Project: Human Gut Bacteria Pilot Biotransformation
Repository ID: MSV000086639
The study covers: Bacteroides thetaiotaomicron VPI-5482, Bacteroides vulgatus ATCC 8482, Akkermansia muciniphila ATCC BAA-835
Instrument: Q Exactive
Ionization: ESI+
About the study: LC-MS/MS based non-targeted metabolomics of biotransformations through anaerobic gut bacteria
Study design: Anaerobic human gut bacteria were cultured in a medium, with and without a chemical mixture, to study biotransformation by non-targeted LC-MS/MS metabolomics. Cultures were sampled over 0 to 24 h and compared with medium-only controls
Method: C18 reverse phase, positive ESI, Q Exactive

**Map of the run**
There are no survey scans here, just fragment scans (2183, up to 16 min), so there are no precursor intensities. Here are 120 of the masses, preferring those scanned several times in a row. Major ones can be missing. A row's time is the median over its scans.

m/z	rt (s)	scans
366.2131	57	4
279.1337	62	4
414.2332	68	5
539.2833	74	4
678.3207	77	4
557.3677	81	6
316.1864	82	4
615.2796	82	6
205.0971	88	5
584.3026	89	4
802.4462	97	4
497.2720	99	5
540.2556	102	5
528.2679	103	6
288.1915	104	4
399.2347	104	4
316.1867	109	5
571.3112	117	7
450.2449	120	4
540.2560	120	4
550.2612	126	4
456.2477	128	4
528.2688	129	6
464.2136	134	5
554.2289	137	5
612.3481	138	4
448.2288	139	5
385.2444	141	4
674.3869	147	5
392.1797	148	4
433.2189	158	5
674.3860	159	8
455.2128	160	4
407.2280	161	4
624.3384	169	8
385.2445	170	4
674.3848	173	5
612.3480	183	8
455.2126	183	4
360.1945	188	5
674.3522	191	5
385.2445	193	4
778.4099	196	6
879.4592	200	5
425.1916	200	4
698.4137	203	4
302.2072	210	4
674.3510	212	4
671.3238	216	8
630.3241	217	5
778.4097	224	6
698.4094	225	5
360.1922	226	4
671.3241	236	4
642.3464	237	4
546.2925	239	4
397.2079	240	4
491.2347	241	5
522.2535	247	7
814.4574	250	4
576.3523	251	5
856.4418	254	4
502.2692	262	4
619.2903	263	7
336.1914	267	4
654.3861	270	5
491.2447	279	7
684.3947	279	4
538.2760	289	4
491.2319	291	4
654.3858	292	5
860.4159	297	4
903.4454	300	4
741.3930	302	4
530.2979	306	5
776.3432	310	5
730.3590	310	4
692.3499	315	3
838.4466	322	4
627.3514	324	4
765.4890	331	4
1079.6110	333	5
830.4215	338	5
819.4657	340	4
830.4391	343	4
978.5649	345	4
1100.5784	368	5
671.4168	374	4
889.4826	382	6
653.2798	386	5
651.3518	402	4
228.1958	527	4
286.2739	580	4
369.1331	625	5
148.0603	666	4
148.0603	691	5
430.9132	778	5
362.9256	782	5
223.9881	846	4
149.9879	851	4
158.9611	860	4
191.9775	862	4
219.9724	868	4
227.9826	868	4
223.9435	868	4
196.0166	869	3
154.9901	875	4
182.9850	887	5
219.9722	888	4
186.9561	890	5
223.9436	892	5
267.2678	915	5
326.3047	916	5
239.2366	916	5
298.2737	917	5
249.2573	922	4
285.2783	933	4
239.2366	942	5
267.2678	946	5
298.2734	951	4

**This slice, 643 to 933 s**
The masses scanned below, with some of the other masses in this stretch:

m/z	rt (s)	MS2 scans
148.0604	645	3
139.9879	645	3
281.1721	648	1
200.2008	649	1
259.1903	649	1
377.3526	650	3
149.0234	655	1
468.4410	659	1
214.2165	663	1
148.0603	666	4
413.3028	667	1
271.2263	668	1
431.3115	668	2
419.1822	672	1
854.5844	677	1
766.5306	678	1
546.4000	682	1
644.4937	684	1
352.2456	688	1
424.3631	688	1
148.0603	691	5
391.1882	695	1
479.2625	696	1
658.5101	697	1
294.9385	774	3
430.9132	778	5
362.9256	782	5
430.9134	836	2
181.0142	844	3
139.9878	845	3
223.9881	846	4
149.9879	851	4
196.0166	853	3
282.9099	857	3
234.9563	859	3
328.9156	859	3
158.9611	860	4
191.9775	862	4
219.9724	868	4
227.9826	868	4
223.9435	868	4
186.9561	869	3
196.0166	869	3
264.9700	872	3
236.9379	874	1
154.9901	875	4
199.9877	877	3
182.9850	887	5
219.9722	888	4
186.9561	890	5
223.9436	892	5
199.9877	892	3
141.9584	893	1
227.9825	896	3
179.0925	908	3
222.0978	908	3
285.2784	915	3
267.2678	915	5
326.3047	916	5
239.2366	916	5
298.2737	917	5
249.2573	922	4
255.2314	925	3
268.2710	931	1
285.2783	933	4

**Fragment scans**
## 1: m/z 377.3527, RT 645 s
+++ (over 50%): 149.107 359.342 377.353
Composition C24H45N2O+; not identified further. Estimated probability 0.99.
Peaks: 149.107 C9H13N2+; 359.342 C24H43N2+; 377.353 C24H45N2O+ precursor

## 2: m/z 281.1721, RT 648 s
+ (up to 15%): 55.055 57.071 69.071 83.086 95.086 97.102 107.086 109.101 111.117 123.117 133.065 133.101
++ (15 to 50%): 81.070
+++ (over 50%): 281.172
Tentative composition C14H26NaO4+. Estimated probability 0.76.
Peaks: 55.055 C4H7+; 57.071 C4H9+; 69.071 C5H9+; 81.070 C6H9+; 83.086 C6H11+; 95.086 C7H11+; 97.102 C7H13+; 107.086 C8H11+; 109.101 C8H13+; 111.117 C8H15+; 123.117 C9H15+; 133.065 C9H9O+; 133.101 C10H13+; 281.172 C14H26NaO4+ precursor

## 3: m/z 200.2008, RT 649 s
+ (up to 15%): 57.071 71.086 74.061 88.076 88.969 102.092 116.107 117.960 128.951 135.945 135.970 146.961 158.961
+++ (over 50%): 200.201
Composition C12H26NO+; not identified further. Estimated probability 0.99.
Peaks: 57.071 C4H9+; 71.086 C5H11+; 74.061 C3H8NO+; 88.076 C4H10NO+; 102.092 C5H12NO+; 116.107 C6H14NO+; 200.201 C12H26NO+ precursor

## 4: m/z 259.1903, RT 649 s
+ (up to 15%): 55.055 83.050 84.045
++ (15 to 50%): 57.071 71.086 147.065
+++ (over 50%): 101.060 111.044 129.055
Likely Mono(2-ethylhexyl) adipate, CCCCC(CC)COC(=O)CCCCC(=O)O or a close isomer (C14H26O4, [M+H]+). Estimated probability 0.83. Likely class: Fatty Acyls.
Peaks: 55.055 C4H7+; 57.071 C4H9+; 71.086 C5H11+; 83.050 C5H7O+; 101.060 C5H9O2+; 111.044 C6H7O2+; 129.055 C6H9O3+; 147.065 C6H11O4+
Possible structures for C14H26O4 [M+H]+ (probability): Mono(2-ethylhexyl) adipate, CCCCC(CC)COC(=O)CCCCC(=O)O (40%); Diisobutyl adipate, CC(C)COC(=O)CCCCC(=O)OCC(C)C (4%); not listed (56%)

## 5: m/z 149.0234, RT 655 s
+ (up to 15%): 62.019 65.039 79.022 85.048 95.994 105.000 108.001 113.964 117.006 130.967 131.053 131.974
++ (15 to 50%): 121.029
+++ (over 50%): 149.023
Tentative composition C8H5O3+.

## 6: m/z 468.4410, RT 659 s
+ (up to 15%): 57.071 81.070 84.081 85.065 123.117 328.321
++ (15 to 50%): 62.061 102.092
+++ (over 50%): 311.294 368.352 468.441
Likely CCCCCCCCCCCCCCCCCC(=O)OCCN1C(C)(C)CC(O)CC1(C)C or a close isomer (C29H57NO3, [M+H]+). Estimated probability 0.72. Likely class: Fatty Acyls.
Peaks: 57.071 C4H9+; 62.061 C2H8NO+; 81.070 C6H9+; 84.081 C5H10N+; 85.065 C5H9O+; 102.092 C5H12NO+; 123.117 C9H15+; 311.294 C20H39O2+; 328.321 C20H42NO2+; 368.352 C23H46NO2+; 468.441 C29H58NO3+ precursor

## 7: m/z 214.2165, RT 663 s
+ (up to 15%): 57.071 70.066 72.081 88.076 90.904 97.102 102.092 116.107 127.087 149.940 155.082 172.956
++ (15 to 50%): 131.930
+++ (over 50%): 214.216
Likely formula C13H27NO ([M+H]+, ion C13H28NO+).

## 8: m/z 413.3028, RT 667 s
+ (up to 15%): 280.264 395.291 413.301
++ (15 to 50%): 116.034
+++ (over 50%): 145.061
Tentative composition C22H41N2O5+. This ion alone may not settle the call. Estimated probability 0.54.
Peaks: 116.034 C4H6NO3+; 145.061 C5H9N2O3+; 280.264 C18H34NO+; 395.291 C22H39N2O4+; 413.301 C22H41N2O5+ precursor

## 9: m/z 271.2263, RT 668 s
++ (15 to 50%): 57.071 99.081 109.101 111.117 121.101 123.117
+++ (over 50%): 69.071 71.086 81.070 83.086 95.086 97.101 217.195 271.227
Mass differences fit 3 H2O to 217.195. Fragments with one fitting formula: 123.117 C9H15+, 111.117 C8H15+, 109.101 C8H13+, 99.081 C6H11O+, 97.101 C7H13+, 95.086 C7H11+, 83.086 C6H11+, 81.070 C6H9+, 71.086 C5H11+, 69.071 C5H9+.

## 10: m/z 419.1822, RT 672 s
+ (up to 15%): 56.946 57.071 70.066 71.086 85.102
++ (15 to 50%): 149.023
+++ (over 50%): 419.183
Fragments with one fitting formula: 85.102 C6H13+, 71.086 C5H11+.

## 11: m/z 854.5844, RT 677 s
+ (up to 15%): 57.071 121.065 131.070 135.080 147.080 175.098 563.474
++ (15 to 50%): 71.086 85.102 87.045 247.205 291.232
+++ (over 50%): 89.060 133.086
Tentatively CCCCCCCCCc1ccc(OCCOCCOCCOCCOCCOCCOCCOCCOCCOCCOCCOCCOCCOCCO)cc1 or a related isomer (C43H80O15, [M+NH4]+). Estimated probability 0.52.
Peaks: 57.071 C4H9+; 71.086 C5H11+; 85.102 C6H13+; 87.045 C4H7O2+; 89.060 C4H9O2+; 121.065 C8H9O+; 131.070 C6H11O3+; 133.086 C6H13O3+; 135.080 C9H11O+; 147.080 C10H11O+; 247.205 C17H27O+; 291.232 C19H31O2+
Possible structures for C43H80O15 [M+NH4]+ (probability): CCCCCCCCCc1ccc(OCCOCCOCCOCCOCCOCCOCCOCCOCCOCCOCCOCCOCCOCCO)cc1 (33%); CCC(C)CCC(CC)c1ccc(OCCOCCOCCOCCOCCOCCOCCOCCOCCOCCOCCOCCOCCOCCO)cc1 (6%); CCCCCCC(C)(C)c1ccc(OCCOCCOCCOCCOCCOCCOCCOCCOCCOCCOCCOCCOCCOCCO)cc1 (4%); not listed (57%)

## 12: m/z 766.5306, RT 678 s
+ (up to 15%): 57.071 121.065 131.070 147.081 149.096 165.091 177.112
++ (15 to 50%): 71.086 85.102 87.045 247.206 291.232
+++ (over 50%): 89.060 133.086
Tentatively CCCCCCCCCc1ccc(OCCOCCOCCOCCOCCOCCOCCOCCOCCOCCOCCOCCO)cc1 or a related isomer (C39H72O13, [M+NH4]+). Estimated probability 0.53. Likely class: Phenol ethers.
Peaks: 57.071 C4H9+; 71.086 C5H11+; 85.102 C6H13+; 87.045 C4H7O2+; 89.060 C4H9O2+; 121.065 C8H9O+; 131.070 C6H11O3+; 133.086 C6H13O3+; 147.081 C10H11O+; 149.096 C10H13O+; 165.091 C10H13O2+; 177.112 C8H17O4+; 247.206 C17H27O+; 291.232 C19H31O2+
Possible structures for C39H72O13 [M+NH4]+ (probability): CCCCCCCCCc1ccc(OCCOCCOCCOCCOCCOCCOCCOCCOCCOCCOCCOCCO)cc1 (34%); CCCCCCC(C)(C)c1ccc(OCCOCCOCCOCCOCCOCCOCCOCCOCCOCCOCCOCCO)cc1 (10%); CCC(C)CCC(CC)c1ccc(OCCOCCOCCOCCOCCOCCOCCOCCOCCOCCOCCOCCO)cc1 (6%); CCCCC(CCCC)c1ccc(OCCOCCOCCOCCOCCOCCOCCOCCOCCOCCOCCOCCO)cc1 (3%); not listed (47%)

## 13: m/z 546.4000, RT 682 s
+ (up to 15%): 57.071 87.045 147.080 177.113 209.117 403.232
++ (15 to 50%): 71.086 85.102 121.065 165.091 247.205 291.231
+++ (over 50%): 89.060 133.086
Tentatively CCCCCCCCCc1ccc(OCCOCCOCCOCCOCCOCCOCCO)cc1 or a related isomer (C29H52O8, [M+NH4]+). Estimated probability 0.52. Likely class: Benzene and substituted derivatives.
Peaks: 57.071 C4H9+; 71.086 C5H11+; 85.102 C6H13+; 87.045 C4H7O2+; 121.065 C8H9O+; 147.080 C10H11O+; 165.091 C10H13O2+; 209.117 C12H17O3+; 247.205 C17H27O+; 291.231 C19H31O2+; 403.232 C20H35O8+
Possible structures for C29H52O8 [M+NH4]+ (probability): CCCCCCCCCc1ccc(OCCOCCOCCOCCOCCOCCOCCO)cc1 (22%); CCCCCCC(C)(C)c1ccc(OCCOCCOCCOCCOCCOCCOCCO)cc1 (18%); not listed (60%)

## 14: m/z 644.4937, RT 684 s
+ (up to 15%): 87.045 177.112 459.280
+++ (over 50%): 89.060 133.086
Likely formula C32H66O11 ([M+NH4]+, ion C32H70NO11+). Estimated probability 0.89. Likely class: Organooxygen compounds.
Peaks: 87.045 C4H7O2+; 89.060 C4H9O2+; 133.086 C6H13O3+; 177.112 C8H17O4+; 459.280 C20H43O11+
Possible structures for C32H66O11 [M+NH4]+ (probability): CCCCCCCCCCCCOCCOCCOCCOCCOCCOCCOCCOCCOCCOCCO (37%); CC(C)CC(C)CC(CC(C)C)OCCOCCOCCOCCOCCOCCOCCOCCOCCOCCO (6%); CCCCCCCCCCC(C)OCCOCCOCCOCCOCCOCCOCCOCCOCCOCCO (in silico) (4%); not listed (53%)

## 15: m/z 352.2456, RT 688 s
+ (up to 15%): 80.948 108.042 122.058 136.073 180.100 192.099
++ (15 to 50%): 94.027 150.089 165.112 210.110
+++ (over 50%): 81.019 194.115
Likely formula C18H35NO4 ([M+Na]+, ion C18H35NNaO4+). Estimated probability 0.78.
Peaks: 94.027 C3H5NNaO+; 108.042 C4H7NNaO+; 122.058 C5H9NNaO+; 136.073 C6H11NNaO+; 150.089 C7H13NNaO+; 165.112 C7H17O4+; 180.100 C8H15NNaO2+; 192.099 C9H15NNaO2+; 194.115 C9H17NNaO2+; 210.110 C9H17NNaO3+
Possible structures for C18H35NO4 [M+Na]+ (probability): CCCCCCCCC1OOC(CCCCCCCC(N)=O)O1 (in silico) (19%); not listed (81%)

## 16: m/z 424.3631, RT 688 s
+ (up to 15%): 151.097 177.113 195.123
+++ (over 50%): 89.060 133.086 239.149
Likely Laureth-5, CCCCCCCCCCCCOCCOCCOCCOCCOCCO or a close isomer (C22H46O6, [M+NH4]+). Estimated probability 0.77. Likely class: Organooxygen compounds.
Peaks: 151.097 C6H15O4+; 195.123 C8H19O5+; 239.149 C10H23O6+
Possible structures for C22H46O6 [M+NH4]+ (probability): Laureth-5, CCCCCCCCCCCCOCCOCCOCCOCCOCCO (49%); CCCCCCCCCCC(C)OCCOCCOCCOCCOCCO (17%); CCCCCCCCCC(CC)OCCOCCOCCOCCOCCO (9%); CCCCCCCC(CCCC)OCCOCCOCCOCCOCCO (4%); not listed (21%)

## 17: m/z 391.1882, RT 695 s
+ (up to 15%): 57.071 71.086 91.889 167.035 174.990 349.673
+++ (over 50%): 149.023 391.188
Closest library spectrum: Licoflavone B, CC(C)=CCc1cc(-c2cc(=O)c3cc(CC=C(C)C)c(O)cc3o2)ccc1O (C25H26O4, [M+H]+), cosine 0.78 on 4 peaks; too weak to name it. Fragments with one fitting formula: 71.086 C5H11+.

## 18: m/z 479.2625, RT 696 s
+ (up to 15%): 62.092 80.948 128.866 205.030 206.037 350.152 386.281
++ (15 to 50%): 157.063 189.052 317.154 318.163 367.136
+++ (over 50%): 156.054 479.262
Tentative composition C25H44NaO3S2+. Estimated probability 0.65.
Peaks: 157.063 C9H10NaO+; 189.052 C9H10NaO3+; 205.030 C9H10NaO2S+; 317.154 C17H26NaO2S+; 318.163 C17H27NaO2S+•; 367.136 C17H28NaO3S2+; 479.262 C25H44NaO3S2+ precursor

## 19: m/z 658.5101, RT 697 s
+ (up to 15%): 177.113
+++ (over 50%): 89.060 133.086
Likely formula C33H68O11 ([M+NH4]+, ion C33H72NO11+). Estimated probability 0.78. Likely class: Organooxygen compounds.
Peaks: 89.060 C4H9O2+; 133.086 C6H13O3+; 177.113 C8H17O4+
Possible structures for C33H68O11 [M+NH4]+ (probability): C13-Alcohol-10-ethoxylate, CCCCCCCCCCCCCOCCOCCOCCOCCOCCOCCOCCOCCOCCOCCO (23%); CCCCCCCCCCCC(C)OCCOCCOCCOCCOCCOCCOCCOCCOCCOCCO (20%); CC(C)CCCCCCCCCCOCCOCCOCCOCCOCCOCCOCCOCCOCCOCCO (5%); not listed (52%)

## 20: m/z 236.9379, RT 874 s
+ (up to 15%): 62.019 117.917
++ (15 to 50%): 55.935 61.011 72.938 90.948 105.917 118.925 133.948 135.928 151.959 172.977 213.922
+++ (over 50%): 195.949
Reads as inorganic or metal-containing ion. Estimated probability 0.80.

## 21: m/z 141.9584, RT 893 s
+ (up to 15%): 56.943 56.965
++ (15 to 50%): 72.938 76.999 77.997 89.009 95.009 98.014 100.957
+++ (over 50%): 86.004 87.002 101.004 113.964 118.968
Reads as inorganic or metal-containing ion. A better scan would help confirm this. Estimated probability 0.78.

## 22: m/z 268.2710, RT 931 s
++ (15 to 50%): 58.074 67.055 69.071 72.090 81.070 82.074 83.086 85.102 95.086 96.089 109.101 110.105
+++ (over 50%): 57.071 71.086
Tentative composition C18H35O+. What was isolated is the M+1 isotope of that ion. Estimated probability 0.88.

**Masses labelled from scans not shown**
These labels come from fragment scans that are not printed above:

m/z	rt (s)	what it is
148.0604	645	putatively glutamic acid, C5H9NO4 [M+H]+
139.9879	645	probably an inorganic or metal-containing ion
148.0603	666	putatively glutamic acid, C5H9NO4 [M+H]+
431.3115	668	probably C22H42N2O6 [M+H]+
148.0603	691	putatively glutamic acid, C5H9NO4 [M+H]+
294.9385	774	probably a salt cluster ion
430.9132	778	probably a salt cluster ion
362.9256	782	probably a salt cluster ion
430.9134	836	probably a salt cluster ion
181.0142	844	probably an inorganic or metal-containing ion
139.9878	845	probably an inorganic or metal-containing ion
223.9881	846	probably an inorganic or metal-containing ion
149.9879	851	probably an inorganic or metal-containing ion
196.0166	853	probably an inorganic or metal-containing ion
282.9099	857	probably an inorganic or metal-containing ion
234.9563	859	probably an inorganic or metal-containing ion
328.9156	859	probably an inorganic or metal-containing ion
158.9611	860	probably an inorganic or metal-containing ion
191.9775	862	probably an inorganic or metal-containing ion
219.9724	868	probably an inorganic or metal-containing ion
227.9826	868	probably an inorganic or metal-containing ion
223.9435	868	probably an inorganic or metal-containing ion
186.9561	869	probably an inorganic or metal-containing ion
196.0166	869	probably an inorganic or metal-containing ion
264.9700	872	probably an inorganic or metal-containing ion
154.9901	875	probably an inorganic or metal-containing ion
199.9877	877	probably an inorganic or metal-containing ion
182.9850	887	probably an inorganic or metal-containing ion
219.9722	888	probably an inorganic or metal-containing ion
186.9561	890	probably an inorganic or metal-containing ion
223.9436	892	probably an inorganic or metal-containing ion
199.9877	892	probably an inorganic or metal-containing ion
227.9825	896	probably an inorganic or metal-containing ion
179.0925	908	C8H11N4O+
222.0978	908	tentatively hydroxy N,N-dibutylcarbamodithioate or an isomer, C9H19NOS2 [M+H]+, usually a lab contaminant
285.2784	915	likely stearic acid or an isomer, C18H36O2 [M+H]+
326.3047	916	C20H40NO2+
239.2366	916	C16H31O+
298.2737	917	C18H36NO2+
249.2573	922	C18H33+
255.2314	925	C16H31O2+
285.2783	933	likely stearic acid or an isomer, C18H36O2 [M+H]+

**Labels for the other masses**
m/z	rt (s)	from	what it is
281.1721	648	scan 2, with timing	probably [M+Na]+ of the molecule that gives 259.1903 (likely Mono(2-ethylhexyl) adipate or an isomer), usually a lab contaminant
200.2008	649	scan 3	C12H26NO+
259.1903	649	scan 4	likely Mono(2-ethylhexyl) adipate or an isomer, C14H26O4 [M+H]+, usually a lab contaminant
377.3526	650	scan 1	C24H45N2O+
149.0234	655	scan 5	tentatively C8H5O3+
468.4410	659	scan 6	likely CCCCCCCCCCCCCCCCCC(=O)OCCN1C(C)(C)CC(O)CC1(C)C or an isomer, C29H57NO3 [M+H]+, usually a lab contaminant
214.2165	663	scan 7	probably C13H27NO [M+H]+
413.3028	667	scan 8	tentatively C22H41N2O5+
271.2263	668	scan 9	unassigned
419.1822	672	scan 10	unassigned
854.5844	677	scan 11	tentatively CCCCCCCCCc1ccc(OCCOCCOCCOCCOCCOCCOCCOCCOCCOCCOCCOCCOCCOCCO)cc1 or an isomer, C43H80O15 [M+NH4]+, usually a lab contaminant
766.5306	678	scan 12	tentatively CCCCCCCCCc1ccc(OCCOCCOCCOCCOCCOCCOCCOCCOCCOCCOCCOCCO)cc1 or an isomer, C39H72O13 [M+NH4]+, usually a lab contaminant
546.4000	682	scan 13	tentatively CCCCCCCCCc1ccc(OCCOCCOCCOCCOCCOCCOCCO)cc1 or an isomer, C29H52O8 [M+NH4]+, usually a lab contaminant
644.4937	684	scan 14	probably C32H66O11 [M+NH4]+, in a PEG-type series, so probably a contaminant
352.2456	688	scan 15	probably C18H35NO4 [M+Na]+
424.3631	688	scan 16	likely Laureth-5 or an isomer, C22H46O6 [M+NH4]+, usually a lab contaminant
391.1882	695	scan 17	unassigned
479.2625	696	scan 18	tentatively C25H44NaO3S2+
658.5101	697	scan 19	probably C33H68O11 [M+NH4]+
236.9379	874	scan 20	probably an inorganic or metal-containing ion
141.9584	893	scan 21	probably an inorganic or metal-containing ion
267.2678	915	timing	probably [M+H-H2O]+ of the molecule that gives 285.2784 (likely stearic acid or an isomer)
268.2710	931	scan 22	perhaps an isotope peak of C18H35O+

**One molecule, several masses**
- At 649 s, 2 masses probably come from one molecule, likely Mono(2-ethylhexyl) adipate or an isomer (C14H26O4), usually a lab contaminant: 259.1903 [M+H]+ and 281.1721 [M+Na]+.
- At 915 s, 2 masses probably come from one molecule, likely stearic acid or an isomer (C18H36O2): 285.2784 [M+H]+ and 267.2678 [M+H-H2O]+.